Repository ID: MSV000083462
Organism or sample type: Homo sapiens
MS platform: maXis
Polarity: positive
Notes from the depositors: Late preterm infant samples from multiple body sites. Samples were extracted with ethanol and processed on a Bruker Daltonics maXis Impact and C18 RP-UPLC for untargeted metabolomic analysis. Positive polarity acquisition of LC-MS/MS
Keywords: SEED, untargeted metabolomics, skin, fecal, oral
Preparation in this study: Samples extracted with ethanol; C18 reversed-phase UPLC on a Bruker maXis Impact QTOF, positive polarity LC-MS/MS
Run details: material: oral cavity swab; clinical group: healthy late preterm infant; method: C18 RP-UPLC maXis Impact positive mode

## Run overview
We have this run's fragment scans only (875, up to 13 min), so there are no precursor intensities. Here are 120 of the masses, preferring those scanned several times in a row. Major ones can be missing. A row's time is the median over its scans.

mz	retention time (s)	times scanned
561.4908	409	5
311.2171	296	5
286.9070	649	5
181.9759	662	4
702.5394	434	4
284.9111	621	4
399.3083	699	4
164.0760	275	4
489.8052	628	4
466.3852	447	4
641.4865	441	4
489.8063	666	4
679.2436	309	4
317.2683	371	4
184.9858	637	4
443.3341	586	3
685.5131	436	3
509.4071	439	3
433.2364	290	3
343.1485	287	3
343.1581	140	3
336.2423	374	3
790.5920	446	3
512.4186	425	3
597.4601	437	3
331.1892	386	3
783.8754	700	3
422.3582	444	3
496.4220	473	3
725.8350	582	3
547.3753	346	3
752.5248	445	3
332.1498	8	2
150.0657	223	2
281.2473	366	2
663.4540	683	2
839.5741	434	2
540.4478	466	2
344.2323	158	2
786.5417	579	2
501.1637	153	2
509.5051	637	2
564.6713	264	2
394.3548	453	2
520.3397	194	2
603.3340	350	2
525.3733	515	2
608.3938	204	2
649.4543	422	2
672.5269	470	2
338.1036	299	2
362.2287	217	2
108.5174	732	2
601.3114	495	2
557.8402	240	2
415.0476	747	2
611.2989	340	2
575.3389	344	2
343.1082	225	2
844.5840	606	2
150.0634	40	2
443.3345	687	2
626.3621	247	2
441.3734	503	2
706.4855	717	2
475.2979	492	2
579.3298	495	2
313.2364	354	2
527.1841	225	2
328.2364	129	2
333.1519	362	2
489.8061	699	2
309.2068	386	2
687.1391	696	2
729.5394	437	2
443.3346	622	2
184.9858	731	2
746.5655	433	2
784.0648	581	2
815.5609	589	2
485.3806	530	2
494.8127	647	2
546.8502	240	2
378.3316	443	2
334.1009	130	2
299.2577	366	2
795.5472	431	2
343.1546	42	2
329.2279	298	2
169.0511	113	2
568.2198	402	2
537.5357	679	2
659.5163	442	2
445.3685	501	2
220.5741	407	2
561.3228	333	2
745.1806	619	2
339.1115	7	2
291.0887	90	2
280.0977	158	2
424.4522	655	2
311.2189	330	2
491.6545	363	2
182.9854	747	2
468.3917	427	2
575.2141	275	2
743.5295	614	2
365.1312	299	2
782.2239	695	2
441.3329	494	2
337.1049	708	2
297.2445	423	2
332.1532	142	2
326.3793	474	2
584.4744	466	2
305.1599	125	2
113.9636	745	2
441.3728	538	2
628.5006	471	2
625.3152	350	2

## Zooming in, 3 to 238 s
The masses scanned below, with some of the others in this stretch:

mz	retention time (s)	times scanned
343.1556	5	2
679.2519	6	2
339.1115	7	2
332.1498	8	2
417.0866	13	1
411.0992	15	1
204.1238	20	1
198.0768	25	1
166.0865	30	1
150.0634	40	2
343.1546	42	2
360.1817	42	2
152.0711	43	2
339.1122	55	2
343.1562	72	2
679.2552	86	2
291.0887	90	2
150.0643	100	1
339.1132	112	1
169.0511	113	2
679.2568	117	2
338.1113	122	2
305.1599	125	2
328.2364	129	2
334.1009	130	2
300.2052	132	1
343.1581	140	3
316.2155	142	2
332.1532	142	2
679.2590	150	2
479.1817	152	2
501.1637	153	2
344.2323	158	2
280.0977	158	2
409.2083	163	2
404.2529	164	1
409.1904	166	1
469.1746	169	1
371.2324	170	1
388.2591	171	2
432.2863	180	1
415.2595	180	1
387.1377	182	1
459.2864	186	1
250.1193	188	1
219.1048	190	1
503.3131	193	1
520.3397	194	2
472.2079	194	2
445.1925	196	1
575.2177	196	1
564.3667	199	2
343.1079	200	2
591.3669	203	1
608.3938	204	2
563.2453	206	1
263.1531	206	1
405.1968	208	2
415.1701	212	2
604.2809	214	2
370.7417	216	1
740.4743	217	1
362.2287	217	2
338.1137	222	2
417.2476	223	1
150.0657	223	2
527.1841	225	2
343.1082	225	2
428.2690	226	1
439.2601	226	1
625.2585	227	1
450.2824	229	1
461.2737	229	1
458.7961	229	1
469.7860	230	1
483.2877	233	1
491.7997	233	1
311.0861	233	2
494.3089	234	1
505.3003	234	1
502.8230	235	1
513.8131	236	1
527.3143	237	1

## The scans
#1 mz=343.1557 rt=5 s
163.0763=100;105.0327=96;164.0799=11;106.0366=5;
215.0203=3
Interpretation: Tentatively Di(propylene glycol) dibenzoate, CC(COCC(C)OC(=O)c1ccccc1)OC(=O)c1ccccc1 (C20H22O5, [M+H]+). Likely class: Benzene and substituted derivatives.
Candidates for C20H22O5 [M+H]+, with the chance of each: Di(propylene glycol) dibenzoate, CC(COCC(C)OC(=O)c1ccccc1)OC(=O)c1ccccc1 0.61 | 2-(2-benzoyloxypropoxy)propyl benzoate, CC(COC(=O)c1ccccc1)OCC(C)OC(=O)c1ccccc1 0.11 | 3-(3-benzoyloxypropoxy)propyl benzoate, O=C(OCCCOCCCOC(=O)c1ccccc1)c1ccccc1 0.10 | 2-(1-benzoyloxypropan-2-yloxy)propyl benzoate, CC(COC(=O)c1ccccc1)OC(C)COC(=O)c1ccccc1 0.09 | not listed 0.09
Peak formulas, by exact mass: 105.0327 C7H5O+ | 163.0763 C10H11O2+

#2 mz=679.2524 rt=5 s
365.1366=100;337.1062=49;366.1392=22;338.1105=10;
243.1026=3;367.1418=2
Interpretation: Candidate ion formulas, none certain: C40H39O10+ 0.17.

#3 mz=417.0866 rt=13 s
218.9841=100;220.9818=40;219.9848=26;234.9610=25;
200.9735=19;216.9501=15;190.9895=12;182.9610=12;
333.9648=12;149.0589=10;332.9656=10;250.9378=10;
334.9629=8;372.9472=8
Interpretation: Reads as inorganic or metal-containing ion. This scan alone may not settle the call.

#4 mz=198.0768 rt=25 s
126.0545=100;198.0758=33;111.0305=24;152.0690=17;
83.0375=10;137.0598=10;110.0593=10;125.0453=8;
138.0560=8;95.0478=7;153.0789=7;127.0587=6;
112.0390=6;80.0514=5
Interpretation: Best ion formula, uncertain: C9H12NO4+.
Peak formulas, by exact mass: 95.0478 C6H7O+ | 110.0593 C6H8NO+ (C3H4O3 lost) | 112.0390 C5H6NO2+ (C4H6O2 lost) | 126.0545 C6H8NO2+ (C3H4O2 lost) | 137.0598 C8H9O2+ (CH3NO2 lost) | 138.0560 C7H8NO2+ (C2H4O2 lost) | 198.0758 C9H12NO4+ precursor

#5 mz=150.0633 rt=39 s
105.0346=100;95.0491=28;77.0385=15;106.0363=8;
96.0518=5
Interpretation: Ion formula C9H9O2+; adduct and structure open. What was isolated is the M+1 isotope of that ion.

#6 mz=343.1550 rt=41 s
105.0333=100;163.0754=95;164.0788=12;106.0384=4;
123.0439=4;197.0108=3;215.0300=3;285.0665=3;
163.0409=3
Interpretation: Tentatively Di(propylene glycol) dibenzoate, CC(COCC(C)OC(=O)c1ccccc1)OC(=O)c1ccccc1 (C20H22O5, [M+H]+). Likely class: Benzene and substituted derivatives.
Candidates for C20H22O5 [M+H]+, with the chance of each: Di(propylene glycol) dibenzoate, CC(COCC(C)OC(=O)c1ccccc1)OC(=O)c1ccccc1 0.61 | 2-(2-benzoyloxypropoxy)propyl benzoate, CC(COC(=O)c1ccccc1)OCC(C)OC(=O)c1ccccc1 0.11 | 3-(3-benzoyloxypropoxy)propyl benzoate, O=C(OCCCOCCCOC(=O)c1ccccc1)c1ccccc1 0.10 | 2-(1-benzoyloxypropan-2-yloxy)propyl benzoate, CC(COC(=O)c1ccccc1)OC(C)COC(=O)c1ccccc1 0.09 | not listed 0.09
Peak formulas, by exact mass: 105.0333 C7H5O+ | 163.0754 C10H11O2+

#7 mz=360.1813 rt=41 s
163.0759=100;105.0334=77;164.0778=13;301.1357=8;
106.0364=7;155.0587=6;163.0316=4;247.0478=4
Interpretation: Tentatively Di(propylene glycol) dibenzoate, CC(COCC(C)OC(=O)c1ccccc1)OC(=O)c1ccccc1 (C20H22O5, [M+NH4]+). Likely class: Benzene and substituted derivatives.
Candidates for C20H22O5 [M+NH4]+, with the chance of each: Di(propylene glycol) dibenzoate, CC(COCC(C)OC(=O)c1ccccc1)OC(=O)c1ccccc1 0.62 | 2-(2-benzoyloxypropoxy)propyl benzoate, CC(COC(=O)c1ccccc1)OCC(C)OC(=O)c1ccccc1 0.14 | 2-(1-benzoyloxypropan-2-yloxy)propyl benzoate, CC(COC(=O)c1ccccc1)OC(C)COC(=O)c1ccccc1 0.06 | 3-(3-benzoyloxypropoxy)propyl benzoate, O=C(OCCCOCCCOC(=O)c1ccccc1)c1ccccc1 0.04 | not listed 0.14
Peak formulas, by exact mass: 105.0334 C7H5O+ | 163.0759 C10H11O2+

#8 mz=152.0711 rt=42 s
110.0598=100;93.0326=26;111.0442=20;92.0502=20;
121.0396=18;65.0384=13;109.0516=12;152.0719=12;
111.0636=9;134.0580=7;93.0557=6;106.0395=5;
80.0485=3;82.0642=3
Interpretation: [M+H]+ of C8H9NO2: Acetaminophen, CC(=O)Nc1ccc(O)cc1.
Candidates for C8H9NO2 [M+H]+, with the chance of each: Acetaminophen, CC(=O)Nc1ccc(O)cc1 0.94 | not listed 0.06
Peak formulas, by exact mass: 65.0384 C5H5+ (C3H5NO2 lost) | 92.0502 C6H6N+ (C2H4O2 lost) | 93.0326 C6H5O+ (*c1ccc(O)cc1) | 110.0598 C6H8NO+ (C2H2O lost) | 111.0442 C6H7O2+ (C2H3N lost) | 152.0719 C8H10NO2+ precursor

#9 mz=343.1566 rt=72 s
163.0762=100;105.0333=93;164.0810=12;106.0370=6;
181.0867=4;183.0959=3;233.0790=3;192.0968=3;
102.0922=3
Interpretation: Tentatively Di(propylene glycol) dibenzoate, CC(COCC(C)OC(=O)c1ccccc1)OC(=O)c1ccccc1 (C20H22O5, [M+H]+). Likely class: Benzene and substituted derivatives.
Candidates for C20H22O5 [M+H]+, with the chance of each: Di(propylene glycol) dibenzoate, CC(COCC(C)OC(=O)c1ccccc1)OC(=O)c1ccccc1 0.61 | 2-(2-benzoyloxypropoxy)propyl benzoate, CC(COC(=O)c1ccccc1)OCC(C)OC(=O)c1ccccc1 0.11 | 3-(3-benzoyloxypropoxy)propyl benzoate, O=C(OCCCOCCCOC(=O)c1ccccc1)c1ccccc1 0.10 | 2-(1-benzoyloxypropan-2-yloxy)propyl benzoate, CC(COC(=O)c1ccccc1)OC(C)COC(=O)c1ccccc1 0.09 | not listed 0.09
Peak formulas, by exact mass: 105.0333 C7H5O+ | 163.0762 C10H11O2+

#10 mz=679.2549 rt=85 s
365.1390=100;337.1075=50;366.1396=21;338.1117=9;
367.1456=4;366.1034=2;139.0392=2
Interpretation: Candidate ion formulas, none certain: C40H39O10+ 0.23.

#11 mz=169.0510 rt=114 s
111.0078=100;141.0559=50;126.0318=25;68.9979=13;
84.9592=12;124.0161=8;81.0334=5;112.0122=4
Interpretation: Tentatively 2,6-Dimethoxyquinone, COC1=CC(=O)C=C(OC)C1=O (C8H8O4, [M+H]+). Likely class: Organooxygen compounds.
Candidates for C8H8O4 [M+H]+, with the chance of each: 2,6-Dimethoxyquinone, COC1=CC(=O)C=C(OC)C1=O 0.60 | 2,5-Dimethoxy-1,4-benzoquinone, COC1=CC(=O)C(OC)=CC1=O 0.14 | 4,5-dimethoxycyclohexa-3,5-diene-1,2-dione, COC1=CC(=O)C(=O)C=C1OC 0.05 | 3,5-dimethoxycyclohexa-3,5-diene-1,2-dione, COC1=CC(=O)C(=O)C(OC)=C1 0.04 | not listed 0.17
Peak formulas, by exact mass: 68.9979 C3HO2+ | 81.0334 C5H5O+ (C3H4O3 lost) | 111.0078 C5H3O3+ (C3H6O lost) | 141.0559 C7H9O3+ (CO lost)

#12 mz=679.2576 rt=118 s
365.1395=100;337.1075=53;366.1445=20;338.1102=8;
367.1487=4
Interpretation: Candidate ion formulas, none certain: C33H43O15+ 0.31.

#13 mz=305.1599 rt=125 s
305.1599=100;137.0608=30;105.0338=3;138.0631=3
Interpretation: Likely Hexaethylene glycol, OCCOCCOCCOCCOCCOCCO (C12H26O7, [M+Na]+). Another ion of the same compound would help confirm this.
Peak formulas, by exact mass: 105.0338 C7H5O+ | 137.0608 C8H9O2+ | 305.1599 C12H26NaO7+ precursor

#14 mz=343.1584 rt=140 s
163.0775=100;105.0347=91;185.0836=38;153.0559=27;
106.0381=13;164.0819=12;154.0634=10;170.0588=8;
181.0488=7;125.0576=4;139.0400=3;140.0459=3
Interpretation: Ion formula C20H23O5+; adduct and structure open. Much of the strong signal is not assigned to this ion.

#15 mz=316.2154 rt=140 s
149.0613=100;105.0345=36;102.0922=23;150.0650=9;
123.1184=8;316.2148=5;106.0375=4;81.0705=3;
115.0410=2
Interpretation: C16H30NO5+; most likely C16H29NO5 as [M+H]+. No structure assigned. This scan alone may not settle the call.
Peak formulas, by exact mass: 102.0922 C5H12NO+ | 105.0345 C7H5O+ | 123.1184 C9H15+ | 149.0613 C9H9O2+ | 316.2148 C16H30NO5+ precursor

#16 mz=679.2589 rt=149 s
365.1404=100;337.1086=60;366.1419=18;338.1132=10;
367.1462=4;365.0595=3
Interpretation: Candidate ion formulas, none certain: C33H43O15+ 0.49; C31H44NaO15+ 0.12.

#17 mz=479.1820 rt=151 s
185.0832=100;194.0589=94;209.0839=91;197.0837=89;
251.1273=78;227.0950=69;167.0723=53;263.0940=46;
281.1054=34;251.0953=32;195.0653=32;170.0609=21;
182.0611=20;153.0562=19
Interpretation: Unknown.

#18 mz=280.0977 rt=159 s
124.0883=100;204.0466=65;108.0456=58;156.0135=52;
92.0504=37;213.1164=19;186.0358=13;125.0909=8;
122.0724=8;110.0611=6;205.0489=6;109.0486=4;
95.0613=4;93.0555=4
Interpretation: By mass alone: 110.0611 C6H8NO+, 92.0504 C6H6N+.

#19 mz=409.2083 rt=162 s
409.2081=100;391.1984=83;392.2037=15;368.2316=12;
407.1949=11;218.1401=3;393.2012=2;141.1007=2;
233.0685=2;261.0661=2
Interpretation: Precursor loses H2O to 391.1984. Candidate ion formulas, none certain: C22H30N2NaO4+ 0.11.

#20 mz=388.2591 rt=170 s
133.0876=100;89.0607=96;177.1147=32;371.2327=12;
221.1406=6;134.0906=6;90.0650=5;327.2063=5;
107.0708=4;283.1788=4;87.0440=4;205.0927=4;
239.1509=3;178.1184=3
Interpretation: Ion formula C16H38NO9+; adduct and structure open. Likely class: Organooxygen compounds.
Peak formulas, by exact mass: 89.0607 C4H9O2+ | 107.0708 C4H11O3+

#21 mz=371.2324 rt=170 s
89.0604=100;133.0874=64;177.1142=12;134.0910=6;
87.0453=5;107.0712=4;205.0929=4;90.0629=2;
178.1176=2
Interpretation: [M+H]+ of C16H34O9: Octaethylene glycol, OCCOCCOCCOCCOCCOCCOCCOCCO. Likely class: Organooxygen compounds.
Candidates for C16H34O9 [M+H]+, with the chance of each: Octaethylene glycol, OCCOCCOCCOCCOCCOCCOCCOCCO 0.92 | not listed 0.08
Peak formulas, by exact mass: 87.0453 C4H7O2+ | 89.0604 C4H9O2+ (*CCOCCO) | 133.0874 C6H13O3+ (*CCOCCOCCO)

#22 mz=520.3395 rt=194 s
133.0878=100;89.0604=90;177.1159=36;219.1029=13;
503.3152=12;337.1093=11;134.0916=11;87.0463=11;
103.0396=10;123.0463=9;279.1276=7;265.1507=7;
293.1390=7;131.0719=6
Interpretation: Precursor loses NH3 to 503.3152. By mass alone: 89.0604 C4H9O2+. Possible markers: 89.0604 (polyethylene glycol unit). Candidate ion formulas, none certain: C28H46N3O6+ 0.38.

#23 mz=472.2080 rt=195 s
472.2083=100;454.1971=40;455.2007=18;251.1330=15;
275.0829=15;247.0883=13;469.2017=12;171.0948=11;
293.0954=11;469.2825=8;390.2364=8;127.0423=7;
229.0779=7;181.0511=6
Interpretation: Precursor loses H2O to 454.1971.

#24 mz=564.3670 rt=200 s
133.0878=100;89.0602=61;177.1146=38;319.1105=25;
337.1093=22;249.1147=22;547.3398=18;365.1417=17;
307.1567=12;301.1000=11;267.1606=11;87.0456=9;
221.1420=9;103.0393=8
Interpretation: Precursor loses NH3 to 547.3398. By mass alone: 103.0393 C4H7O3+, 89.0602 C4H9O2+, 87.0456 C4H7O2+. Possible markers: 89.0602 (polyethylene glycol unit).

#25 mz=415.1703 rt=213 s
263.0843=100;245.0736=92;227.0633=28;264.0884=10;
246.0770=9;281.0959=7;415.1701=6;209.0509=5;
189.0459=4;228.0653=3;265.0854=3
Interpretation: Candidate ion formulas, none certain: C22H27N2O4S+ 0.21.

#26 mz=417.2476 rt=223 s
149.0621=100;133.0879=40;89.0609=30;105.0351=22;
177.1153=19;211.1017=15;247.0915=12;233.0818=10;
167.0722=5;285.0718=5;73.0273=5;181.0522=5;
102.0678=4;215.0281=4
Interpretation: Best ion formula, uncertain: C21H37O8+. This spectrum alone may not be enough to confirm it. Much of the strong signal is not assigned to this ion.

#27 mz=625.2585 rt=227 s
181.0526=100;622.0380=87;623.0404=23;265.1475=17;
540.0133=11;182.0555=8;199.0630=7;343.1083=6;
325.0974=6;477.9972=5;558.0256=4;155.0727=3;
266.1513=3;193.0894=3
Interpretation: Best ion formula, uncertain: C36H37N2O8+. This scan alone may not settle the call. Much of the strong signal is not assigned to this ion.

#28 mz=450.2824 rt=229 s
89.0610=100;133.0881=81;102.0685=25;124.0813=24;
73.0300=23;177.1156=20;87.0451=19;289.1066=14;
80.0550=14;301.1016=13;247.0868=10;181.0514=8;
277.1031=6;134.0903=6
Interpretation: By mass alone: 89.0610 C4H9O2+, 87.0451 C4H7O2+. Possible markers: 89.0610 (polyethylene glycol unit).

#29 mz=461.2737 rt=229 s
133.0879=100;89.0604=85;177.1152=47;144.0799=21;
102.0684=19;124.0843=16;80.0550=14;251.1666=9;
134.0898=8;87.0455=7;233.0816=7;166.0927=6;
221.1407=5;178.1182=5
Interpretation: By mass alone: 89.0604 C4H9O2+, 87.0455 C4H7O2+. Possible markers: 89.0604 (polyethylene glycol unit).

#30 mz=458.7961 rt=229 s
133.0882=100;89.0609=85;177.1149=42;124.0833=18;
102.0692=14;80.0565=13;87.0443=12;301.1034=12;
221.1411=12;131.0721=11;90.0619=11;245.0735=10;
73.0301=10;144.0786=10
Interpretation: By mass alone: 89.0609 C4H9O2+, 87.0443 C4H7O2+. Possible markers: 89.0609 (polyethylene glycol unit).

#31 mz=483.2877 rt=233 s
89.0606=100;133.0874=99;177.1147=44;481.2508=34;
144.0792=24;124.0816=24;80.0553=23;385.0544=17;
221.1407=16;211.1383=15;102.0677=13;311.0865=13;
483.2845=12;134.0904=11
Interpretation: By mass alone: 89.0606 C4H9O2+. Possible markers: 89.0606 (polyethylene glycol unit).

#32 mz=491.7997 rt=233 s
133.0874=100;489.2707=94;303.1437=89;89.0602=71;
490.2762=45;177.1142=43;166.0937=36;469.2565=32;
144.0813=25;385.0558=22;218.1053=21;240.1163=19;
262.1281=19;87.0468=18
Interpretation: By mass alone: 144.0813 C10H10N+, 89.0602 C4H9O2+. Possible markers: 89.0602 (polyethylene glycol unit).

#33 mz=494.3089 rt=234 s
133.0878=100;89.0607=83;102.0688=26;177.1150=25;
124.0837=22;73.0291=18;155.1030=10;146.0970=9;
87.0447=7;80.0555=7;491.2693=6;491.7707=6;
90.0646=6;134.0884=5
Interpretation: By mass alone: 146.0970 C10H12N+, 89.0607 C4H9O2+, 87.0447 C4H7O2+, 73.0291 C3H5O2+. Possible markers: 89.0607 (polyethylene glycol unit).

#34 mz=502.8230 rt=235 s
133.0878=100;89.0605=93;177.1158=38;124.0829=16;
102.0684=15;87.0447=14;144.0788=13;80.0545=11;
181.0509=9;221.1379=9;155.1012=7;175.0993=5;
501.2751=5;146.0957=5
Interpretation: By mass alone: 89.0605 C4H9O2+, 87.0447 C4H7O2+. Possible markers: 89.0605 (polyethylene glycol unit).

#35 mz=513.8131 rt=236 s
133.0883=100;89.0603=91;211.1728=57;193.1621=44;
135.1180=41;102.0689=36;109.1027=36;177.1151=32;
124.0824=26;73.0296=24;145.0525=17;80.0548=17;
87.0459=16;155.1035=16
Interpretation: By mass alone: 135.1180 C10H15+, 109.1027 C8H13+, 89.0603 C4H9O2+, 73.0296 C3H5O2+. Possible markers: 89.0603 (polyethylene glycol unit).

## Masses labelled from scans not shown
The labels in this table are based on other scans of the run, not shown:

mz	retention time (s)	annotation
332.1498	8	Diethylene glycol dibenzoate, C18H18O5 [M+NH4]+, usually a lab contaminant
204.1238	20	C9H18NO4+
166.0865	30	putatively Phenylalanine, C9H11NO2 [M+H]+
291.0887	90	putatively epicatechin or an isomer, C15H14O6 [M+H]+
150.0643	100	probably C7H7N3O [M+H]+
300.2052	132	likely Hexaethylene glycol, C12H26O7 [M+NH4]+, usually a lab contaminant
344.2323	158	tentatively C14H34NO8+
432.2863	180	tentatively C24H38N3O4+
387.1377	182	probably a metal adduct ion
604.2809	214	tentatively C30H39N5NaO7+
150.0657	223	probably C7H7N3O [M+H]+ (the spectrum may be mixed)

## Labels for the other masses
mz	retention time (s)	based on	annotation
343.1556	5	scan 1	tentatively Di(propylene glycol) dibenzoate, C20H22O5 [M+H]+, usually a lab contaminant
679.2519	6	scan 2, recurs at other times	not assigned (perhaps background, or a peak's tail)
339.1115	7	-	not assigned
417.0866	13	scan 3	probably an inorganic or metal-containing ion
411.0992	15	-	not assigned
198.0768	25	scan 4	tentatively C9H12NO4+
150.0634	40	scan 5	perhaps an isotope peak of C9H9O2+
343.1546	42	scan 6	tentatively Di(propylene glycol) dibenzoate, C20H22O5 [M+H]+, usually a lab contaminant
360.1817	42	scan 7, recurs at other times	tentatively Di(propylene glycol) dibenzoate, C20H22O5 [M+NH4]+, usually a lab contaminant (perhaps background, or a peak's tail)
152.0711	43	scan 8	Acetaminophen, C8H9NO2 [M+H]+
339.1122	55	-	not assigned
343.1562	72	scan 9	tentatively Di(propylene glycol) dibenzoate, C20H22O5 [M+H]+, usually a lab contaminant
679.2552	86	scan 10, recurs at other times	not assigned (perhaps background, or a peak's tail)
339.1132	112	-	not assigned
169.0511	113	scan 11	tentatively 2,6-Dimethoxyquinone, C8H8O4 [M+H]+
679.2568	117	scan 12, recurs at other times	not assigned (perhaps background, or a peak's tail)
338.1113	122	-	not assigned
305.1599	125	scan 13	likely Hexaethylene glycol, C12H26O7 [M+Na]+, usually a lab contaminant
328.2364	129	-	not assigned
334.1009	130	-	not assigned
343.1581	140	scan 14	probably C20H23O5+ (the spectrum may be mixed)
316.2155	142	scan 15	probably C16H29NO5 [M+H]+
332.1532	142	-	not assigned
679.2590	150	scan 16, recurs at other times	not assigned (perhaps background, or a peak's tail)
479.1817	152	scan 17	not assigned
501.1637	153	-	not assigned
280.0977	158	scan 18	not assigned
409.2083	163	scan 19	not assigned
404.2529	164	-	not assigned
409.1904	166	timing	probably [M+K]+ of the molecule that gives 371.2324 (Octaethylene glycol), usually a lab contaminant
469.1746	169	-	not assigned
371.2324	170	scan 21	Octaethylene glycol, C16H34O9 [M+H]+, usually a lab contaminant
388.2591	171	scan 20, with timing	probably [M+NH4]+ of the molecule that gives 371.2324 (Octaethylene glycol), usually a lab contaminant
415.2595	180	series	probably an ethoxylated polymer, in a series with steps of C2H4O
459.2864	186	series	probably an ethoxylated polymer, in a series with steps of C2H4O
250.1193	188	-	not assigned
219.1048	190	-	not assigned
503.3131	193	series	probably an ethoxylated polymer, in a series with steps of C2H4O
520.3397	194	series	probably an ethoxylated polymer, in a series with steps of C2H4O
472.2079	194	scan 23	not assigned
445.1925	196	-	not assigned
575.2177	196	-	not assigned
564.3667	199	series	probably an ethoxylated polymer, in a series with steps of C2H4O
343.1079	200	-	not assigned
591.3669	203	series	probably an ethoxylated polymer, in a series with steps of C2H4O
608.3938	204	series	probably an ethoxylated polymer, in a series with steps of C2H4O
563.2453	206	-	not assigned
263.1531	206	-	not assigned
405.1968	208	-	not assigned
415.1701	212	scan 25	not assigned
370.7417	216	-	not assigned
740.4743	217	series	probably an ethoxylated polymer, in a series with steps of C2H4O
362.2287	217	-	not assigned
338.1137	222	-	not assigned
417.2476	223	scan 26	tentatively C21H37O8+ (the spectrum may be mixed), in a PEG-type series, so probably a contaminant
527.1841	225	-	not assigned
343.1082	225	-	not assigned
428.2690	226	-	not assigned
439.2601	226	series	probably an ethoxylated polymer, in a series with steps of C2H4O
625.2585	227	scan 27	tentatively C36H37N2O8+ (the spectrum may be mixed)
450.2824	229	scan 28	not assigned
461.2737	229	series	probably an ethoxylated polymer, in a series with steps of C2H4O
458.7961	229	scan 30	not assigned
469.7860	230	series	probably an ethoxylated polymer, in a series with steps of C2H4O
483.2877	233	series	probably an ethoxylated polymer, in a series with steps of C2H4O
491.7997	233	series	probably an ethoxylated polymer, in a series with steps of C2H4O
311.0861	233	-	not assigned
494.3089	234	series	probably an ethoxylated polymer, in a series with steps of C2H4O
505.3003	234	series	probably an ethoxylated polymer, in a series with steps of C2H4O
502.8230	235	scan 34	not assigned
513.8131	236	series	probably an ethoxylated polymer, in a series with steps of C2H4O
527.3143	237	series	probably an ethoxylated polymer, in a series with steps of C2H4O

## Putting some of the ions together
- At 170 s, 3 masses probably come from one molecule, Octaethylene glycol (C16H34O9), usually a lab contaminant: 371.2324 [M+H]+, 388.2591 [M+NH4]+ and 409.1904 [M+K]+.